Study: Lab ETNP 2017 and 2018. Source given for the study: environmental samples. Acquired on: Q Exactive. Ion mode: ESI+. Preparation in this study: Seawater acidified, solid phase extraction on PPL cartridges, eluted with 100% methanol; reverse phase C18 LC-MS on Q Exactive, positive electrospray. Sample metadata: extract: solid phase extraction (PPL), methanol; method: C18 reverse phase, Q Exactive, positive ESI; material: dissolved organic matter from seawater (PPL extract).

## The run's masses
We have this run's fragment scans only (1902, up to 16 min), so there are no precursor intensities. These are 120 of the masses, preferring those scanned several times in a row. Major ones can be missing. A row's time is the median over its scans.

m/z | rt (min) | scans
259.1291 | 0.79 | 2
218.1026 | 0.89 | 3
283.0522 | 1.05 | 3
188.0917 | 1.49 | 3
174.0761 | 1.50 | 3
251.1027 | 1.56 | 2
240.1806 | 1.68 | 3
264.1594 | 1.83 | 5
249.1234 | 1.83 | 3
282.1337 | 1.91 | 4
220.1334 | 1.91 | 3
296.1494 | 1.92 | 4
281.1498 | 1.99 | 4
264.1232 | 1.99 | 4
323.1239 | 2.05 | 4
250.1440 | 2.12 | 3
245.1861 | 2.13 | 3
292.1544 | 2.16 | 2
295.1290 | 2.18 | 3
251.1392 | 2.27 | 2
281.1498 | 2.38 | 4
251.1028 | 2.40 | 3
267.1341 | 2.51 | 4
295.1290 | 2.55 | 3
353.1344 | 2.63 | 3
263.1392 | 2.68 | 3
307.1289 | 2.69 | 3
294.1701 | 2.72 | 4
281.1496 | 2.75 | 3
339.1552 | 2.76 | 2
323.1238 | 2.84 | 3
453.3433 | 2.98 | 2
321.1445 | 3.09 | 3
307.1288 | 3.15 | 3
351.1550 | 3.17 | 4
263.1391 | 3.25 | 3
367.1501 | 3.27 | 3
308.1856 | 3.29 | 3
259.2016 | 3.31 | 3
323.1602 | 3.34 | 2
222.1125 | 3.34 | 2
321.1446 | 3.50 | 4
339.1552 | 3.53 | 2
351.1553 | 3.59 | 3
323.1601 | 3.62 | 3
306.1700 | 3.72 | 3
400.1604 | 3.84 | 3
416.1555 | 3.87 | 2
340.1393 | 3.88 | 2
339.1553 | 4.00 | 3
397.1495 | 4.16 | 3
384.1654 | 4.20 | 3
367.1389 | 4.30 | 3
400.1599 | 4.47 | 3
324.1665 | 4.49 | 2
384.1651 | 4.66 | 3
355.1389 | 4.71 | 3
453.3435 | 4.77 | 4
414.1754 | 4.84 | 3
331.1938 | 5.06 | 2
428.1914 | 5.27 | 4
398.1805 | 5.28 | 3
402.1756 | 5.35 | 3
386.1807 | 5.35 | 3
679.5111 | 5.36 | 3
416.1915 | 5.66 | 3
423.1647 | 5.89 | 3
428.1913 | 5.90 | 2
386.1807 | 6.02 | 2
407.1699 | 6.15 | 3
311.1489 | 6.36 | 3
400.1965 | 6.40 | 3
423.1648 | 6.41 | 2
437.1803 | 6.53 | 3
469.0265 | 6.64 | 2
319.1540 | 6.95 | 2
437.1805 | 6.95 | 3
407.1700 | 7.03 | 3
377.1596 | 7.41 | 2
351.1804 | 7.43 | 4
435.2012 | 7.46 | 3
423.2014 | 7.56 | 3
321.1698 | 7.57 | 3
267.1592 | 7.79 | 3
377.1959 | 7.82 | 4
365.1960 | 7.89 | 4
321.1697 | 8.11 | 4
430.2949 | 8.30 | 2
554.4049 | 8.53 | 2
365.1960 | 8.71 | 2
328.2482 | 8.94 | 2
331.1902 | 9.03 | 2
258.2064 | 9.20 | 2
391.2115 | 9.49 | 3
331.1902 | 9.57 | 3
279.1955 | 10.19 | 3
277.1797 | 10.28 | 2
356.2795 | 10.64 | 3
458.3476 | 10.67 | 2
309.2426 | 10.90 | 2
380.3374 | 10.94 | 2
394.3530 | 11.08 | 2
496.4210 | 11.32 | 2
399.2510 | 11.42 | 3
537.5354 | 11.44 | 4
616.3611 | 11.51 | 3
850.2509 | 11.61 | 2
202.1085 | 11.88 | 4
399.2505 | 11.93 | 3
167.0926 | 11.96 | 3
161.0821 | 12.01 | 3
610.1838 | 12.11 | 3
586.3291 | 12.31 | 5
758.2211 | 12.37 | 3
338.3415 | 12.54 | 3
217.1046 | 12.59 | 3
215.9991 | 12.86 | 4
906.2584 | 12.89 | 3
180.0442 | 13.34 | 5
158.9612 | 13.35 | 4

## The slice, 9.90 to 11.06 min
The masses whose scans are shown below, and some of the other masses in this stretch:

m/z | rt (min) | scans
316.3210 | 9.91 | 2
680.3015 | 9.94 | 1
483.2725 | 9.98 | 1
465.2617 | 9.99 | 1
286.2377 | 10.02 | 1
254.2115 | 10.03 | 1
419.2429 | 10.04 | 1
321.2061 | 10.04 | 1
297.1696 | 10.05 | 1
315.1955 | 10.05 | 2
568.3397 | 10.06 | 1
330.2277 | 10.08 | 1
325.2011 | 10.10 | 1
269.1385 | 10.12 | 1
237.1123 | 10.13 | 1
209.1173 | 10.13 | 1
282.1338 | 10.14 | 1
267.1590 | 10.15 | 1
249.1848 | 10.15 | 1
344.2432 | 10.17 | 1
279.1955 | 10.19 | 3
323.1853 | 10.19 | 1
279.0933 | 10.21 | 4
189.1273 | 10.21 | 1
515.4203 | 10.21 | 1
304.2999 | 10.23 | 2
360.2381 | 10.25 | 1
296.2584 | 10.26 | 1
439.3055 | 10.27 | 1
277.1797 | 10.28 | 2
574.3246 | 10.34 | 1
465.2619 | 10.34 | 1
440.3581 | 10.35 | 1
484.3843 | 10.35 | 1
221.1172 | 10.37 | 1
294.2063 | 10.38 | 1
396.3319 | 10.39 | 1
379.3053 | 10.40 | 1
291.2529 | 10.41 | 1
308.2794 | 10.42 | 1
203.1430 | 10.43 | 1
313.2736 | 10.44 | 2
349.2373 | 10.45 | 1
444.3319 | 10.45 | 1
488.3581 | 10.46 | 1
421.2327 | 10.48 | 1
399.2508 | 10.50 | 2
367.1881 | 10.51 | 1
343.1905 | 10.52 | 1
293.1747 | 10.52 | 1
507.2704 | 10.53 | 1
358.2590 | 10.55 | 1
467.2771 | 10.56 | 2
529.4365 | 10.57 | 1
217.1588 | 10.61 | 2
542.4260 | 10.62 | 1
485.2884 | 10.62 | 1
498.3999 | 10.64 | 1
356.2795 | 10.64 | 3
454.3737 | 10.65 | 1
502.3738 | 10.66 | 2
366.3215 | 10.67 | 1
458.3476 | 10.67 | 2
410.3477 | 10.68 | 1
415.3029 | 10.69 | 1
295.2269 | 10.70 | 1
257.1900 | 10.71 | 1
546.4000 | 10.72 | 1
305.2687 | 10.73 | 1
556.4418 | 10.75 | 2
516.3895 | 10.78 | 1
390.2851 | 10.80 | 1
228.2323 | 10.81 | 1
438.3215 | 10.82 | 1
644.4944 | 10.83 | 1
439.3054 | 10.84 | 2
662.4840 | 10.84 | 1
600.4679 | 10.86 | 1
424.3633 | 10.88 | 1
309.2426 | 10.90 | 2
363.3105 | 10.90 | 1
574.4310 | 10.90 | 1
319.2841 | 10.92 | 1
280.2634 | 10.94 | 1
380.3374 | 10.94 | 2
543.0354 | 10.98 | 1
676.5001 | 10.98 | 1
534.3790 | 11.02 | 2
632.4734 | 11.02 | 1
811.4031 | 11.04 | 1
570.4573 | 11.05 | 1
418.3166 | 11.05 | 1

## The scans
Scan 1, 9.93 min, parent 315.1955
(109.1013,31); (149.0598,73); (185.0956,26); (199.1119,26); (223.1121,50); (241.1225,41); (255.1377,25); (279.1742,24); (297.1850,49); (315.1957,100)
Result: Composition C20H27O3+; not identified further. (p = 1.00).
Peak assignments: 109.1013: C8H13+; 149.0598: C9H9O2+; 185.0956: C13H13O+; 199.1119: C14H15O+; 241.1225: C16H17O2+ (C4H10O lost); 255.1377: C17H19O2+ (C3H8O lost); 279.1742: C20H23O+ (2 H2O lost); 297.1850: C20H25O2+ (H2O lost); 315.1957: C20H27O3+ (precursor)

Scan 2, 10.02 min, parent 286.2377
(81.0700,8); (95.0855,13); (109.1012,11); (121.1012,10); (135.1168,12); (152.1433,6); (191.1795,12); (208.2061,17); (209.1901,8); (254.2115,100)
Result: Likely formula C16H31NO3 ([M+H]+, ion C16H32NO3+). (p = 0.99).
Peak assignments: 81.0700: C6H9+; 95.0855: C7H11+; 109.1012: C8H13+; 121.1012: C9H13+; 135.1168: C10H15+; 152.1433: C10H18N+; 191.1795: C14H23+; 208.2061: C14H26N+ (C2H6O3 lost); 209.1901: C14H25O+ (C2H7NO2 lost); 254.2115: C15H28NO2+ (CH4O lost)

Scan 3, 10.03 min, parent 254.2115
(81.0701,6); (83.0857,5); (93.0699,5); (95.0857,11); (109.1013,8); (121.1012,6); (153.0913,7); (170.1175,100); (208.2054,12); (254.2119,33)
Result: Composition C15H28NO2+; not identified further. (p = 1.00).
Peak assignments: 81.0701: C6H9+; 83.0857: C6H11+; 93.0699: C7H9+; 95.0857: C7H11+; 109.1013: C8H13+; 121.1012: C9H13+; 153.0913: C9H13O2+; 170.1175: C9H16NO2+ (C6H12 lost); 208.2054: C14H26N+ (CH2O2 lost); 254.2119: C15H28NO2+ (precursor)

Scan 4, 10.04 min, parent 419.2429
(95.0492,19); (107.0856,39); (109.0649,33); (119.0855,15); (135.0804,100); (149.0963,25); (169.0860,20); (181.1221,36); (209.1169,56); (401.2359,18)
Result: Composition C24H35O6+; not identified further. (p = 0.98).
Peak assignments: 95.0492: C6H7O+; 107.0856: C8H11+; 109.0649: C7H9O+; 119.0855: C9H11+; 135.0804: C9H11O+; 149.0963: C10H13O+; 169.0860: C9H13O3+; 181.1221: C11H17O2+; 209.1169: C12H17O3+

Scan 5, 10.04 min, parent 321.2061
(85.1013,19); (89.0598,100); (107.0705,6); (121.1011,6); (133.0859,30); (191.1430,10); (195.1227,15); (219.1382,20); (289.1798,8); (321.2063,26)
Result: Likely formula C19H28O4 ([M+H]+, ion C19H29O4+). (p = 0.92).
Peak assignments: 85.1013: C6H13+; 107.0705: C4H11O3+; 121.1011: C9H13+; 191.1430: C13H19O+; 219.1382: C14H19O2+; 289.1798: C18H25O3+ (CH4O lost); 321.2063: C19H29O4+ (precursor)

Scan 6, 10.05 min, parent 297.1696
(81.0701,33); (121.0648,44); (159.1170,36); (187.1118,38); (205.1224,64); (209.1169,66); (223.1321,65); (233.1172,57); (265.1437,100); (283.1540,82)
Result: Composition C16H25O5+; not identified further. (p = 0.99).
Ranked candidates for C16H24O5 [M+H]+: CCCCCc1oc(CCC(=O)OC)c(C(=O)OC)c1C (0.05); methyl 8-[5-(2-methoxy-2-oxoethyl)furan-2-yl]octanoate, COC(=O)CCCCCCCc1ccc(CC(=O)OC)o1 (0.05); COC(=O)CCCCc1oc(CCC(=O)OC)c(C)c1C (0.04); not listed (0.86)
Peak assignments: 81.0701: C6H9+; 121.0648: C8H9O+; 159.1170: C12H15+; 187.1118: C13H15O+; 205.1224: C13H17O2+ (C3H8O3 lost); 209.1169: C12H17O3+ (C4H8O2 lost); 223.1321: C13H19O3+ (C3H6O2 lost); 233.1172: C14H17O3+; 265.1437: C15H21O4+ (CH4O lost); 283.1540: C15H23O5+ (CH2 lost)

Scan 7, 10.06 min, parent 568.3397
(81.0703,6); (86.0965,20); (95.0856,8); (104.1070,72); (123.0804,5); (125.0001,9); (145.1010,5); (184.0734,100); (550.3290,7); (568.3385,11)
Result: [M+H]+ of LPC 22:6, C30H50NO7P (rule-based lipid annotation). The chain is known only by its carbons and double bonds.
Peak assignments: 81.0703: C6H9+; 86.0965: C5H12N+; 95.0856: C7H11+; 104.1070: C5H14NO+; 123.0804: C8H11O+; 125.0001: C2H6O4P+; 145.1010: C11H13+; 184.0734: C5H15NO4P+; 550.3290: C30H49NO6P+ (H2O lost); 568.3385: C30H51NO7P+ (precursor)

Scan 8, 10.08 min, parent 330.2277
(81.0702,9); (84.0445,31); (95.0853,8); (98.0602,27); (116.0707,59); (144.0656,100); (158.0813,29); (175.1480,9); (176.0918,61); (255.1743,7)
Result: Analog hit: aminoadipic-acid-C10:0 | CCCCCCCCCC(=O)NC(CCCC(=O)O)C(=O)O | [M+H]+ | delta +14.0157 | +CH2. Likely C17H31NO5, observed as [M+H]+. The link is tentative.
Peak assignments: 81.0702: C6H9+; 84.0445: C4H6NO+; 95.0853: C7H11+; 98.0602: C5H8NO+; 116.0707: C5H10NO2+; 144.0656: C6H10NO3+; 158.0813: C7H12NO3+; 176.0918: C7H14NO4+

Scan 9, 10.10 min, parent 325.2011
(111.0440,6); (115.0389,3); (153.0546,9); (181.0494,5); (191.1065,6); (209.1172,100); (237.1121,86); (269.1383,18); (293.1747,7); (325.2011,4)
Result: Best ion formula, uncertain: C18H29O5+. (p = 0.84).
Peak assignments: 111.0440: C6H7O2+; 153.0546: C8H9O3+; 181.0494: C9H9O4+; 191.1065: C12H15O2+; 209.1172: C12H17O3+; 237.1121: C13H17O4+ (C5H12O lost); 269.1383: C14H21O5+ (C4H8 lost); 293.1747: C17H25O4+ (CH4O lost); 325.2011: C18H29O5+ (precursor)

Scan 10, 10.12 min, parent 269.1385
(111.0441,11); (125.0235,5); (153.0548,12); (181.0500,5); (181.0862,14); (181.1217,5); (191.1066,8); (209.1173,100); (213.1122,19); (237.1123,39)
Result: Composition C14H21O5+; not identified further. (p = 1.00).
Peak assignments: 111.0441: C6H7O2+; 125.0235: C6H5O3+; 153.0548: C8H9O3+; 181.0500: C9H9O4+ (C5H12O lost); 181.0862: C10H13O3+ (C4H8O2 lost); 181.1217: C11H17O2+ (C3H4O3 lost); 191.1066: C12H15O2+ (C2H6O3 lost); 209.1173: C12H17O3+ (C2H4O2 lost); 213.1122: C11H17O4+ (C3H4O lost); 237.1123: C13H17O4+ (CH4O lost)

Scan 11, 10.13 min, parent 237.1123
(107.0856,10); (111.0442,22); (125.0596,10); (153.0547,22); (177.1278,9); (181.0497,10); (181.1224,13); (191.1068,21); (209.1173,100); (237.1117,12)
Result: Composition C13H17O4+; not identified further. (p = 0.99).
Peak assignments: 107.0856: C8H11+; 111.0442: C6H7O2+; 125.0596: C7H9O2+; 153.0547: C8H9O3+ (C5H8O lost); 181.0497: C9H9O4+ (C4H8 lost); 181.1224: C11H17O2+ (C2O2 lost); 191.1068: C12H15O2+ (CH2O2 lost); 209.1173: C12H17O3+ (CO lost); 237.1117: C13H17O4+ (precursor)

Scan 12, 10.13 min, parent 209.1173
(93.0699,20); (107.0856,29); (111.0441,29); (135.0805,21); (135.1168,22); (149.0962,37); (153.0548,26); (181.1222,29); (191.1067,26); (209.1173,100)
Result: Composition C12H17O3+; not identified further. (p = 1.00).
Peak assignments: 93.0699: C7H9+; 107.0856: C8H11+; 111.0441: C6H7O2+ (C6H10O lost); 135.0805: C9H11O+ (C3H6O2 lost); 135.1168: C10H15+ (C2H2O3 lost); 149.0962: C10H13O+ (C2H4O2 lost); 153.0548: C8H9O3+ (C4H8 lost); 181.1222: C11H17O2+ (CO lost); 191.1067: C12H15O2+ (H2O lost); 209.1173: C12H17O3+ (precursor)

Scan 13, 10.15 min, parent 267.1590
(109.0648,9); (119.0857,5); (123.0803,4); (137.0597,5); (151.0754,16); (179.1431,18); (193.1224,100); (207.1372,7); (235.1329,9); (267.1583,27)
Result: Likely formula C15H22O4 ([M+H]+, ion C15H23O4+). (p = 0.92).
Peak assignments: 109.0648: C7H9O+; 119.0857: C9H11+; 123.0803: C8H11O+; 137.0597: C8H9O2+; 151.0754: C9H11O2+; 179.1431: C12H19O+ (C3H4O3 lost); 193.1224: C12H17O2+ (C3H6O2 lost); 207.1372: C13H19O2+ (C2H4O2 lost); 235.1329: C14H19O3+ (CH4O lost); 267.1583: C15H23O4+ (precursor)

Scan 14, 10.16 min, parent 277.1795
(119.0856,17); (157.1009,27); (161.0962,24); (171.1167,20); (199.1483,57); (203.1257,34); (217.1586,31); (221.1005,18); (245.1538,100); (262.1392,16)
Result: Composition C17H25O3+; not identified further. (p = 1.00).
Peak assignments: 119.0856: C9H11+; 157.1009: C12H13+; 161.0962: C11H13O+; 171.1167: C13H15+; 199.1483: C15H19+ (C2H6O3 lost); 217.1586: C15H21O+ (C2H4O2 lost); 245.1538: C16H21O2+ (CH4O lost)

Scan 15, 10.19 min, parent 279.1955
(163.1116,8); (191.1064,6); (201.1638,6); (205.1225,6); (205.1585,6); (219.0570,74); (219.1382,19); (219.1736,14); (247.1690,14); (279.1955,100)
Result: Composition C17H27O3+; not identified further.

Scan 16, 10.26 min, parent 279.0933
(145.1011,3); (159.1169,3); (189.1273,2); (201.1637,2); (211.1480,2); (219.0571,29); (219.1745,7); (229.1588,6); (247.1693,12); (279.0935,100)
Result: Composition C18H16OP+; not identified further. A better scan would help confirm this.

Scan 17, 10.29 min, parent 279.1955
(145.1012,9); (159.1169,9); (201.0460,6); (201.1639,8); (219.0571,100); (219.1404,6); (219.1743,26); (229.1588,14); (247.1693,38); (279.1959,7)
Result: Composition C17H27O3+; not identified further.

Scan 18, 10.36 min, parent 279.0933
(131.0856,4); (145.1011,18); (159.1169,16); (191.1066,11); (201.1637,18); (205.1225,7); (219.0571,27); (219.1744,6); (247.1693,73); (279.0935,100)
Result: Composition C18H16OP+; not identified further.

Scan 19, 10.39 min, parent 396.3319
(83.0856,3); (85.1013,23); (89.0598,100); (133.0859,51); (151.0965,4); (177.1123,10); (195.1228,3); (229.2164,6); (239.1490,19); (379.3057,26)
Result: Tentatively 2-[2-[2-[2-(2-decoxyethoxy)ethoxy]ethoxy]ethoxy]ethanol, CCCCCCCCCCOCCOCCOCCOCCOCCO or a related isomer (C20H42O6, [M+NH4]+). (p = 0.51). Class: Organooxygen compounds.
Peak assignments: 85.1013: C6H13+; 89.0598: C4H9O2+; 133.0859: C6H13O3+; 177.1123: C8H17O4+; 239.1490: C10H23O6+; 379.3057: C20H43O6+ (NH3 lost)

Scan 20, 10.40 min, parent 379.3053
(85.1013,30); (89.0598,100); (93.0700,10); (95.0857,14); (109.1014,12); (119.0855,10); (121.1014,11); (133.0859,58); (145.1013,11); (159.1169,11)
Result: Comes out with scan 19, and the two masses fit one molecule, C20H42O6, as [M+NH4]+ there and [M+H]+ here. So this ion is probably C20H43O6+.
Peak assignments: 85.1013: C6H13+; 89.0598: C4H9O2+; 93.0700: C7H9+; 95.0857: C7H11+; 109.1014: C8H13+; 119.0855: C9H11+; 121.1014: C9H13+; 133.0859: C6H13O3+; 145.1013: C11H13+; 159.1169: C12H15+

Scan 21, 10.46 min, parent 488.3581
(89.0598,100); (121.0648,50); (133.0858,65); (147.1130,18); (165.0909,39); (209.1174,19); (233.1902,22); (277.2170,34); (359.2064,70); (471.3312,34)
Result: Composition C26H50NO7+; not identified further. (p = 1.00). Class: Benzene and substituted derivatives.
Peak assignments: 121.0648: C8H9O+; 165.0909: C10H13O2+; 209.1174: C12H17O3+; 233.1902: C16H25O+; 359.2064: C18H31O7+; 471.3312: C26H47O7+ (NH3 lost)

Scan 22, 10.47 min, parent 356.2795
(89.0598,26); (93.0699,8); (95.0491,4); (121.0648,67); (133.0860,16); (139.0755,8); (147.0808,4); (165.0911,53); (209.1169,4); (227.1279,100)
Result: Tentatively CC(C)(C)CC(C)(C)c1ccc(OCCOCCOCCO)cc1 (C20H34O4, [M+NH4]+). (p = 0.63). Class: Benzene and substituted derivatives.
Ranked candidates for C20H34O4 [M+NH4]+: CC(C)(C)CC(C)(C)c1ccc(OCCOCCOCCO)cc1 (0.63); CCCCCC(C)(C)c1ccc(OCCOCCOCCO)cc1 (0.06); not listed (0.31)
Peak assignments: 93.0699: C7H9+; 95.0491: C6H7O+; 121.0648: C8H9O+; 139.0755: C8H11O2+; 147.0808: C10H11O+; 165.0911: C10H13O2+; 227.1279: C12H19O4+

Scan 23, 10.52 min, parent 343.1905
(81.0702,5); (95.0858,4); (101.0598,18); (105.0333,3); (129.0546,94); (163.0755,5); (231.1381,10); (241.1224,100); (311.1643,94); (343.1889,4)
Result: Composition C21H27O4+; not identified further. (p = 1.00).
Peak assignments: 81.0702: C6H9+; 95.0858: C7H11+; 101.0598: C5H9O2+; 129.0546: C6H9O3+; 163.0755: C10H11O2+; 231.1381: C15H19O2+; 241.1224: C16H17O2+; 311.1643: C20H23O3+ (CH4O lost); 343.1889: C21H27O4+ (precursor)

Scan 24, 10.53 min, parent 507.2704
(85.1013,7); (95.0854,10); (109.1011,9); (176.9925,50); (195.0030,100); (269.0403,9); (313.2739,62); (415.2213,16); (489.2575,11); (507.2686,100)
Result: [M+Na]+ of LPG 16:0, C22H45O9P. (p = 0.91).
Peak assignments: 85.1013: C6H13+; 95.0854: C7H11+; 109.1011: C8H13+; 176.9925: C3H7NaO5P+; 195.0030: C3H9NaO6P+; 269.0403: C6H15NaO8P+; 313.2739: C19H37O3+; 415.2213: C19H37NaO6P+ (C3H8O3 lost); 489.2575: C22H43NaO8P+ (H2O lost); 507.2686: C22H45NaO9P+ (precursor)

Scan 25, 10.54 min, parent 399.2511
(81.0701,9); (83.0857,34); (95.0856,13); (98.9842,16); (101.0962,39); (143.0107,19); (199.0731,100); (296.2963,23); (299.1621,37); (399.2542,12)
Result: [M+H]+ of C18H39O7P, probably Tri(butoxyethyl)phosphate, CCCCOCCOP(=O)(OCCOCCCC)OCCOCCCC. (p = 0.87). Class: Organic phosphoric acids and derivatives.
Ranked candidates for C18H39O7P [M+H]+: Tri(butoxyethyl)phosphate, CCCCOCCOP(=O)(OCCOCCCC)OCCOCCCC (0.87); not listed (0.13)
Peak assignments: 81.0701: C6H9+; 83.0857: C6H11+; 95.0856: C7H11+; 98.9842: H4O4P+; 101.0962: C6H13O+ (piece *CCOCCCC); 143.0107: C2H8O5P+; 199.0731: C6H16O5P+; 299.1621: C12H28O6P+ (piece *OP(=O)(OCCOCCCC)OCCOCCCC); 399.2542: C18H40O7P+ (precursor)

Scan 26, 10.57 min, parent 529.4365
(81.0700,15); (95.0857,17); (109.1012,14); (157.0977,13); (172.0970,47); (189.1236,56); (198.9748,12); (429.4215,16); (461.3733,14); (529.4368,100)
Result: Likely formula C33H56N2O3 ([M+H]+, ion C33H57N2O3+). (p = 0.94). Class: Prenol lipids.
Peak assignments: 81.0700: C6H9+; 95.0857: C7H11+; 109.1012: C8H13+; 157.0977: C7H13N2O2+; 172.0970: C8H14NO3+; 189.1236: C8H17N2O3+; 429.4215: C29H53N2+; 461.3733: C28H49N2O3+ (C5H8 lost); 529.4368: C33H57N2O3+ (precursor)

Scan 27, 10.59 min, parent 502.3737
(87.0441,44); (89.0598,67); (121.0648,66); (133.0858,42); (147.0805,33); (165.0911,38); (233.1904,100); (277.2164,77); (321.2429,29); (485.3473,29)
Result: Likely formula C27H48O7 ([M+NH4]+, ion C27H52NO7+). (p = 0.99). Class: Benzene and substituted derivatives.
Peak assignments: 87.0441: C4H7O2+; 121.0648: C8H9O+; 147.0805: C10H11O+; 165.0911: C10H13O2+; 233.1904: C16H25O+; 485.3473: C27H49O7+ (NH3 lost)

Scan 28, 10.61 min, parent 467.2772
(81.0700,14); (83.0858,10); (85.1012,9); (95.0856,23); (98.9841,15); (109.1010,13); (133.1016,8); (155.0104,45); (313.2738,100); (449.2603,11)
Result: Best ion formula, uncertain: C22H44O8P+. (p = 0.81). Class: Glycerophospholipids.
Peak assignments: 81.0700: C6H9+; 83.0858: C6H11+; 85.1012: C6H13+; 95.0856: C7H11+; 98.9841: H4O4P+; 109.1010: C8H13+; 133.1016: C10H13+; 155.0104: C3H8O5P+; 313.2738: C19H37O3+

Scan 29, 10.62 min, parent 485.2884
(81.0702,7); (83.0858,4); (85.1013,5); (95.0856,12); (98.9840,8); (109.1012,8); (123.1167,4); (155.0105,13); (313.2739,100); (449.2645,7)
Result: A weak lead: LPG 16:0, C22H45O9P, [M+H]+. (p = 0.68).
Peak assignments: 81.0702: C6H9+; 83.0858: C6H11+; 85.1013: C6H13+; 95.0856: C7H11+; 98.9840: H4O4P+; 109.1012: C8H13+; 123.1167: C9H15+; 155.0105: C3H8O5P+; 313.2739: C19H37O3+

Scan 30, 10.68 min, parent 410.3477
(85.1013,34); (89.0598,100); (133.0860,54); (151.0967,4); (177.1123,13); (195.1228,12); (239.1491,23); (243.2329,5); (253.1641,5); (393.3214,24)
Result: Tentatively 2-[2-[2-[2-(2-undecoxyethoxy)ethoxy]ethoxy]ethoxy]ethanol, CCCCCCCCCCCOCCOCCOCCOCCOCCO or a related isomer (C21H44O6, [M+NH4]+). (p = 0.65). Class: Organooxygen compounds.
Peak assignments: 85.1013: C6H13+; 195.1228: C8H19O5+; 239.1491: C10H23O6+; 253.1641: C11H25O6+; 393.3214: C21H45O6+ (NH3 lost)

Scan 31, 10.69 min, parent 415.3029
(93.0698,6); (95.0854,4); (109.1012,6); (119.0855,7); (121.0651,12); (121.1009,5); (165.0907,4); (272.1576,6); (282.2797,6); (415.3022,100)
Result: Comes out with scan 30, and together they fit one molecule, C21H44O6, as [M+NH4]+ there and [M+Na]+ here. The ion is then C21H44NaO6+.
Peak assignments: 93.0698: C7H9+; 95.0854: C7H11+; 109.1012: C8H13+; 119.0855: C9H11+; 121.0651: C8H9O+; 121.1009: C9H13+; 165.0907: C10H13O2+; 415.3022: C21H44NaO6+ (precursor)

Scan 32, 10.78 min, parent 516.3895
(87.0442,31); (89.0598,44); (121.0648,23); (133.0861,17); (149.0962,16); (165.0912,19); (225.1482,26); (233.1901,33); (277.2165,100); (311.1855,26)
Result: Best ion formula, uncertain: C28H54NO7+. (p = 0.88).
Peak assignments: 87.0442: C4H7O2+; 121.0648: C8H9O+; 149.0962: C10H13O+; 165.0912: C10H13O2+; 225.1482: C13H21O3+; 233.1901: C16H25O+; 277.2165: C18H29O2+

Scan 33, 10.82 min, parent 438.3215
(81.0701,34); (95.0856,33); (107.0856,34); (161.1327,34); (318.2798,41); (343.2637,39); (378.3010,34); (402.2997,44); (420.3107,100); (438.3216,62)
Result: Composition C25H44NO5+; not identified further. (p = 0.99).
Peak assignments: 81.0701: C6H9+; 95.0856: C7H11+; 107.0856: C8H11+; 161.1327: C12H17+; 318.2798: C21H36NO+; 343.2637: C23H35O2+; 378.3010: C23H40NO3+ (C2H4O2 lost); 402.2997: C25H40NO3+ (2 H2O lost); 420.3107: C25H42NO4+ (H2O lost); 438.3216: C25H44NO5+ (precursor)

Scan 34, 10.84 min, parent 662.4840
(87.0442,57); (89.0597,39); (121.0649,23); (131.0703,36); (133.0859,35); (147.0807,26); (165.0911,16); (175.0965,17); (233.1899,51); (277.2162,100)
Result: Likely formula C35H64O10 ([M+NH4]+, ion C35H68NO10+). (p = 0.95).
Peak assignments: 87.0442: C4H7O2+; 121.0649: C8H9O+; 131.0703: C6H11O3+; 147.0807: C10H11O+; 165.0911: C10H13O2+; 175.0965: C8H15O4+; 233.1899: C16H25O+; 277.2162: C18H29O2+

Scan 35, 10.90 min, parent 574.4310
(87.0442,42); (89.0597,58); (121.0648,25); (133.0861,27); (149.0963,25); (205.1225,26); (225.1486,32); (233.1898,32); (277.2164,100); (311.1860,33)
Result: Likely formula C31H56O8 ([M+NH4]+, ion C31H60NO8+). (p = 0.97).
Peak assignments: 87.0442: C4H7O2+; 121.0648: C8H9O+; 149.0963: C10H13O+; 205.1225: C13H17O2+; 225.1486: C13H21O3+; 233.1898: C16H25O+; 277.2164: C18H29O2+; 311.1860: C17H27O5+

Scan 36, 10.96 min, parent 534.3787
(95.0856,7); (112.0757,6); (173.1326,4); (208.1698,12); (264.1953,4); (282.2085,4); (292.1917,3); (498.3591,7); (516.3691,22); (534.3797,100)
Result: Composition C31H52NO6+; not identified further. (p = 0.97).
Peak assignments: 95.0856: C7H11+; 112.0757: C6H10NO+; 173.1326: C13H17+; 208.1698: C13H22NO+; 264.1953: C16H26NO2+; 292.1917: C17H26NO3+; 498.3591: C31H48NO4+ (2 H2O lost); 516.3691: C31H50NO5+ (H2O lost); 534.3797: C31H52NO6+ (precursor)

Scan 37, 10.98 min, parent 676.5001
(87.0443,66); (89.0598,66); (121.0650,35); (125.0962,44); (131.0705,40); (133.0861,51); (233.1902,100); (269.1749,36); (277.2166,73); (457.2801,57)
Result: Composition C36H70NO10+; not identified further. (p = 0.99).
Peak assignments: 87.0443: C4H7O2+; 121.0650: C8H9O+; 125.0962: C8H13O+; 131.0705: C6H11O3+; 233.1902: C16H25O+; 269.1749: C15H25O4+; 277.2166: C18H29O2+

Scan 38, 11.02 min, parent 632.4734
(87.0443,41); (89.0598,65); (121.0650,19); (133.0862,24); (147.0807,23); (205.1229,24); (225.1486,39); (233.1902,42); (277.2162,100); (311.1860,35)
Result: Likely formula C34H62O9 ([M+NH4]+, ion C34H66NO9+). (p = 0.96).
Peak assignments: 87.0443: C4H7O2+; 121.0650: C8H9O+; 147.0807: C10H11O+; 205.1229: C13H17O2+; 225.1486: C13H21O3+; 233.1902: C16H25O+; 277.2162: C18H29O2+; 311.1860: C17H27O5+

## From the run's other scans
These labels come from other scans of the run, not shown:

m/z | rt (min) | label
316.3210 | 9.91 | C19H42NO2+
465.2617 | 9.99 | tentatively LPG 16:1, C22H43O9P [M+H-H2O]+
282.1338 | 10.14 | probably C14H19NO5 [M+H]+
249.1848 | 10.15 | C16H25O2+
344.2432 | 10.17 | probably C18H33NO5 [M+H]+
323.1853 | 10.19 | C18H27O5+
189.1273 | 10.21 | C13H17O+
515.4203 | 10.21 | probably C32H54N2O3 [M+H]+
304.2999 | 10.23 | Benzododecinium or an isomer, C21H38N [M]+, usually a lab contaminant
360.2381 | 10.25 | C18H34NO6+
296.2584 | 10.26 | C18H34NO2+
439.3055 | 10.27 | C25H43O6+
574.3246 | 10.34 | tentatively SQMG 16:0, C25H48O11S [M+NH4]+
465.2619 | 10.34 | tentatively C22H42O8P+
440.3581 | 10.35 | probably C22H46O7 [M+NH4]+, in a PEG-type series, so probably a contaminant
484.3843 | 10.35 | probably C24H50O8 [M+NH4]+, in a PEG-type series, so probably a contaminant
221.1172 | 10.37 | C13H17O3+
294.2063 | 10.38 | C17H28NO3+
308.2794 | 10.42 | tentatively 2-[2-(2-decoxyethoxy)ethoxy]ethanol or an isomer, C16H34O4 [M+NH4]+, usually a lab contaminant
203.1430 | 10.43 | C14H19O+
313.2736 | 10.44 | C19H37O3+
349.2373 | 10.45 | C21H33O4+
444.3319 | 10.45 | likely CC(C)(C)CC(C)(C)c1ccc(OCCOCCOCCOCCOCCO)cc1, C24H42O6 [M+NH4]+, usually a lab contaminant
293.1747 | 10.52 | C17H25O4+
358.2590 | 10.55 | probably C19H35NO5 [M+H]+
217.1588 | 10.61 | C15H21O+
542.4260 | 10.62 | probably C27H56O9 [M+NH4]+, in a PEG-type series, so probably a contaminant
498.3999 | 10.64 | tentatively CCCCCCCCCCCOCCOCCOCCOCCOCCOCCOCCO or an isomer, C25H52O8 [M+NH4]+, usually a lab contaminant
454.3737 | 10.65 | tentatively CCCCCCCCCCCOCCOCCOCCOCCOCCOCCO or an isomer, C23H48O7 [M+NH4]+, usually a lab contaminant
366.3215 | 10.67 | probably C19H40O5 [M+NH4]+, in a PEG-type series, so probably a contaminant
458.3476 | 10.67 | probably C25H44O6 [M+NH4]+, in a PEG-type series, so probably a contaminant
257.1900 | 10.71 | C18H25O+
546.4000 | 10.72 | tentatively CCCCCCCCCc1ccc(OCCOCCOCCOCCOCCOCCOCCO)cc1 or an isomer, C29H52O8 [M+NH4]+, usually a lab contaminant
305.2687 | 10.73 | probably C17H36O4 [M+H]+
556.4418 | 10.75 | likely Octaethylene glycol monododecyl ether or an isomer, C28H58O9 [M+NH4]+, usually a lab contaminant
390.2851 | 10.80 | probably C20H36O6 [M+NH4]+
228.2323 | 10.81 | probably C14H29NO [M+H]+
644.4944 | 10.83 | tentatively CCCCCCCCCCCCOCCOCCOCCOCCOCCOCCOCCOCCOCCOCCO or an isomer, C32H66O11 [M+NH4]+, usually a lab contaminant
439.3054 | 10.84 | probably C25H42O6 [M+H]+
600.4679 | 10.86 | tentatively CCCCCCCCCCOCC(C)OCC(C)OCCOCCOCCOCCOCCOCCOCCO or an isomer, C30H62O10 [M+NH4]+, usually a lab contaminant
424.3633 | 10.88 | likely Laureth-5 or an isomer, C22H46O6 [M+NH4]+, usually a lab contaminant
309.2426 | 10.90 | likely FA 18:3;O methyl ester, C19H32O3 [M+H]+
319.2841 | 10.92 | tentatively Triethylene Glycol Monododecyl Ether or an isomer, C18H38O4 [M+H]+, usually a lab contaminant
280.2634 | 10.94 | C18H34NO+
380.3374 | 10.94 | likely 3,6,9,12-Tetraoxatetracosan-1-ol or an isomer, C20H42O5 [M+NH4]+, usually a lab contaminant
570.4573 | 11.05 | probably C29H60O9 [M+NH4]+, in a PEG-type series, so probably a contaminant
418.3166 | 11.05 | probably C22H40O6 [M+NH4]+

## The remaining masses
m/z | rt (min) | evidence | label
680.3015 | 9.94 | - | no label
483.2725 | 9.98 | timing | probably [M+H]+ of the molecule that gives 465.2617 (tentatively LPG 16:1)
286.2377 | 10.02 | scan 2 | probably C16H31NO3 [M+H]+
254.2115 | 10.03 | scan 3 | C15H28NO2+
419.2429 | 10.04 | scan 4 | C24H35O6+
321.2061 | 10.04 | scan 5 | probably C19H28O4 [M+H]+
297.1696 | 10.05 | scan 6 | C16H25O5+
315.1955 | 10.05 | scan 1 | C20H27O3+
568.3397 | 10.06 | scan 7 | LPC 22:6, C30H50NO7P [M+H]+
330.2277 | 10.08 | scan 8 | probably C17H31NO5 [M+H]+
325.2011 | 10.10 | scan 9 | tentatively C18H29O5+
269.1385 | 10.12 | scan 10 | C14H21O5+
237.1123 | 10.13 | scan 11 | C13H17O4+
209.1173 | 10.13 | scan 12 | C12H17O3+
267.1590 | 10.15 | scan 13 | probably C15H22O4 [M+H]+
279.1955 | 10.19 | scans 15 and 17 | probably C17H27O3+
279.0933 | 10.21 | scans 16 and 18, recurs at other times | probably C18H16OP+ (perhaps background, or a peak's tail)
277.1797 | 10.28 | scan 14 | C17H25O3+
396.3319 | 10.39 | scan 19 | tentatively 2-[2-[2-[2-(2-decoxyethoxy)ethoxy]ethoxy]ethoxy]ethanol or an isomer, C20H42O6 [M+NH4]+, usually a lab contaminant
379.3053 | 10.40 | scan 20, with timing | probably [M+H]+ of the molecule that gives 396.3319 (C20H42O6), usually a lab contaminant
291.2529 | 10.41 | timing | probably [M+H]+ of the molecule that gives 308.2794 (tentatively 2-[2-(2-decoxyethoxy)ethoxy]ethanol or an isomer), usually a lab contaminant
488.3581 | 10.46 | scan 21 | C26H50NO7+, in a PEG-type series, so probably a contaminant
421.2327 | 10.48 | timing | probably [M+Na]+ of the molecule that gives 399.2508 (likely Tri(butoxyethyl)phosphate), usually a lab contaminant
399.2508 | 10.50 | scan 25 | likely Tri(butoxyethyl)phosphate, C18H39O7P [M+H]+, usually a lab contaminant
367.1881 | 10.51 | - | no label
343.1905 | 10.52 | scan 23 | C21H27O4+
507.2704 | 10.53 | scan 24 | LPG 16:0, C22H45O9P [M+Na]+
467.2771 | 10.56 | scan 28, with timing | probably [M+H-H2O]+ of the molecule that gives 485.2884 (tentatively LPG 16:0)
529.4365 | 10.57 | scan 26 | probably C33H56N2O3 [M+H]+
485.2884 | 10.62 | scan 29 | tentatively LPG 16:0, C22H45O9P [M+H]+
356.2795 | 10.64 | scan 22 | tentatively CC(C)(C)CC(C)(C)c1ccc(OCCOCCOCCO)cc1, C20H34O4 [M+NH4]+, usually a lab contaminant
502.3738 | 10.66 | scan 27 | probably C27H48O7 [M+NH4]+, in a PEG-type series, so probably a contaminant
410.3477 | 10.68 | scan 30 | tentatively 2-[2-[2-[2-(2-undecoxyethoxy)ethoxy]ethoxy]ethoxy]ethanol or an isomer, C21H44O6 [M+NH4]+, usually a lab contaminant
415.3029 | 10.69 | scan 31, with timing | probably [M+Na]+ of the molecule that gives 410.3477 (C21H44O6), usually a lab contaminant
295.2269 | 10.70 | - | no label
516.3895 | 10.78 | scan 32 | tentatively C28H54NO7+
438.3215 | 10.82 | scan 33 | C25H44NO5+
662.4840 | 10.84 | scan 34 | probably C35H64O10 [M+NH4]+
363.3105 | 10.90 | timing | probably [M+H]+ of the molecule that gives 380.3374 (likely 3,6,9,12-Tetraoxatetracosan-1-ol or an isomer), usually a lab contaminant
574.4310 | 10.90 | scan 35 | probably C31H56O8 [M+NH4]+
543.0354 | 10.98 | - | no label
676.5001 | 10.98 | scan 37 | C36H70NO10+
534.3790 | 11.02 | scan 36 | C31H52NO6+
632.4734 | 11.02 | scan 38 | probably C34H62O9 [M+NH4]+
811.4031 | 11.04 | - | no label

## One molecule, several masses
- At 9.99 min, 2 masses probably come from one molecule, tentatively LPG 16:1 (C22H43O9P): 465.2617 [M+H-H2O]+ and 483.2725 [M+H]+.
- At 10.39 min, 2 masses probably come from one molecule, tentatively 2-[2-[2-[2-(2-decoxyethoxy)ethoxy]ethoxy]ethoxy]ethanol or an isomer (C20H42O6), usually a lab contaminant: 396.3319 [M+NH4]+ and 379.3053 [M+H]+.
- At 10.42 min, 2 masses probably come from one molecule, tentatively 2-[2-(2-decoxyethoxy)ethoxy]ethanol or an isomer (C16H34O4), usually a lab contaminant: 308.2794 [M+NH4]+ and 291.2529 [M+H]+.
- At 10.50 min, 2 masses probably come from one molecule, likely Tri(butoxyethyl)phosphate (C18H39O7P), usually a lab contaminant: 399.2508 [M+H]+ and 421.2327 [M+Na]+.
- At 10.62 min, 2 masses probably come from one molecule, tentatively LPG 16:0 (C22H45O9P): 485.2884 [M+H]+ and 467.2771 [M+H-H2O]+.
- At 10.68 min, 2 masses probably come from one molecule, tentatively 2-[2-[2-[2-(2-undecoxyethoxy)ethoxy]ethoxy]ethoxy]ethanol or an isomer (C21H44O6), usually a lab contaminant: 410.3477 [M+NH4]+ and 415.3029 [M+Na]+.
- At 10.94 min, 2 masses probably come from one molecule, likely 3,6,9,12-Tetraoxatetracosan-1-ol or an isomer (C20H42O5), usually a lab contaminant: 380.3374 [M+NH4]+ and 363.3105 [M+H]+.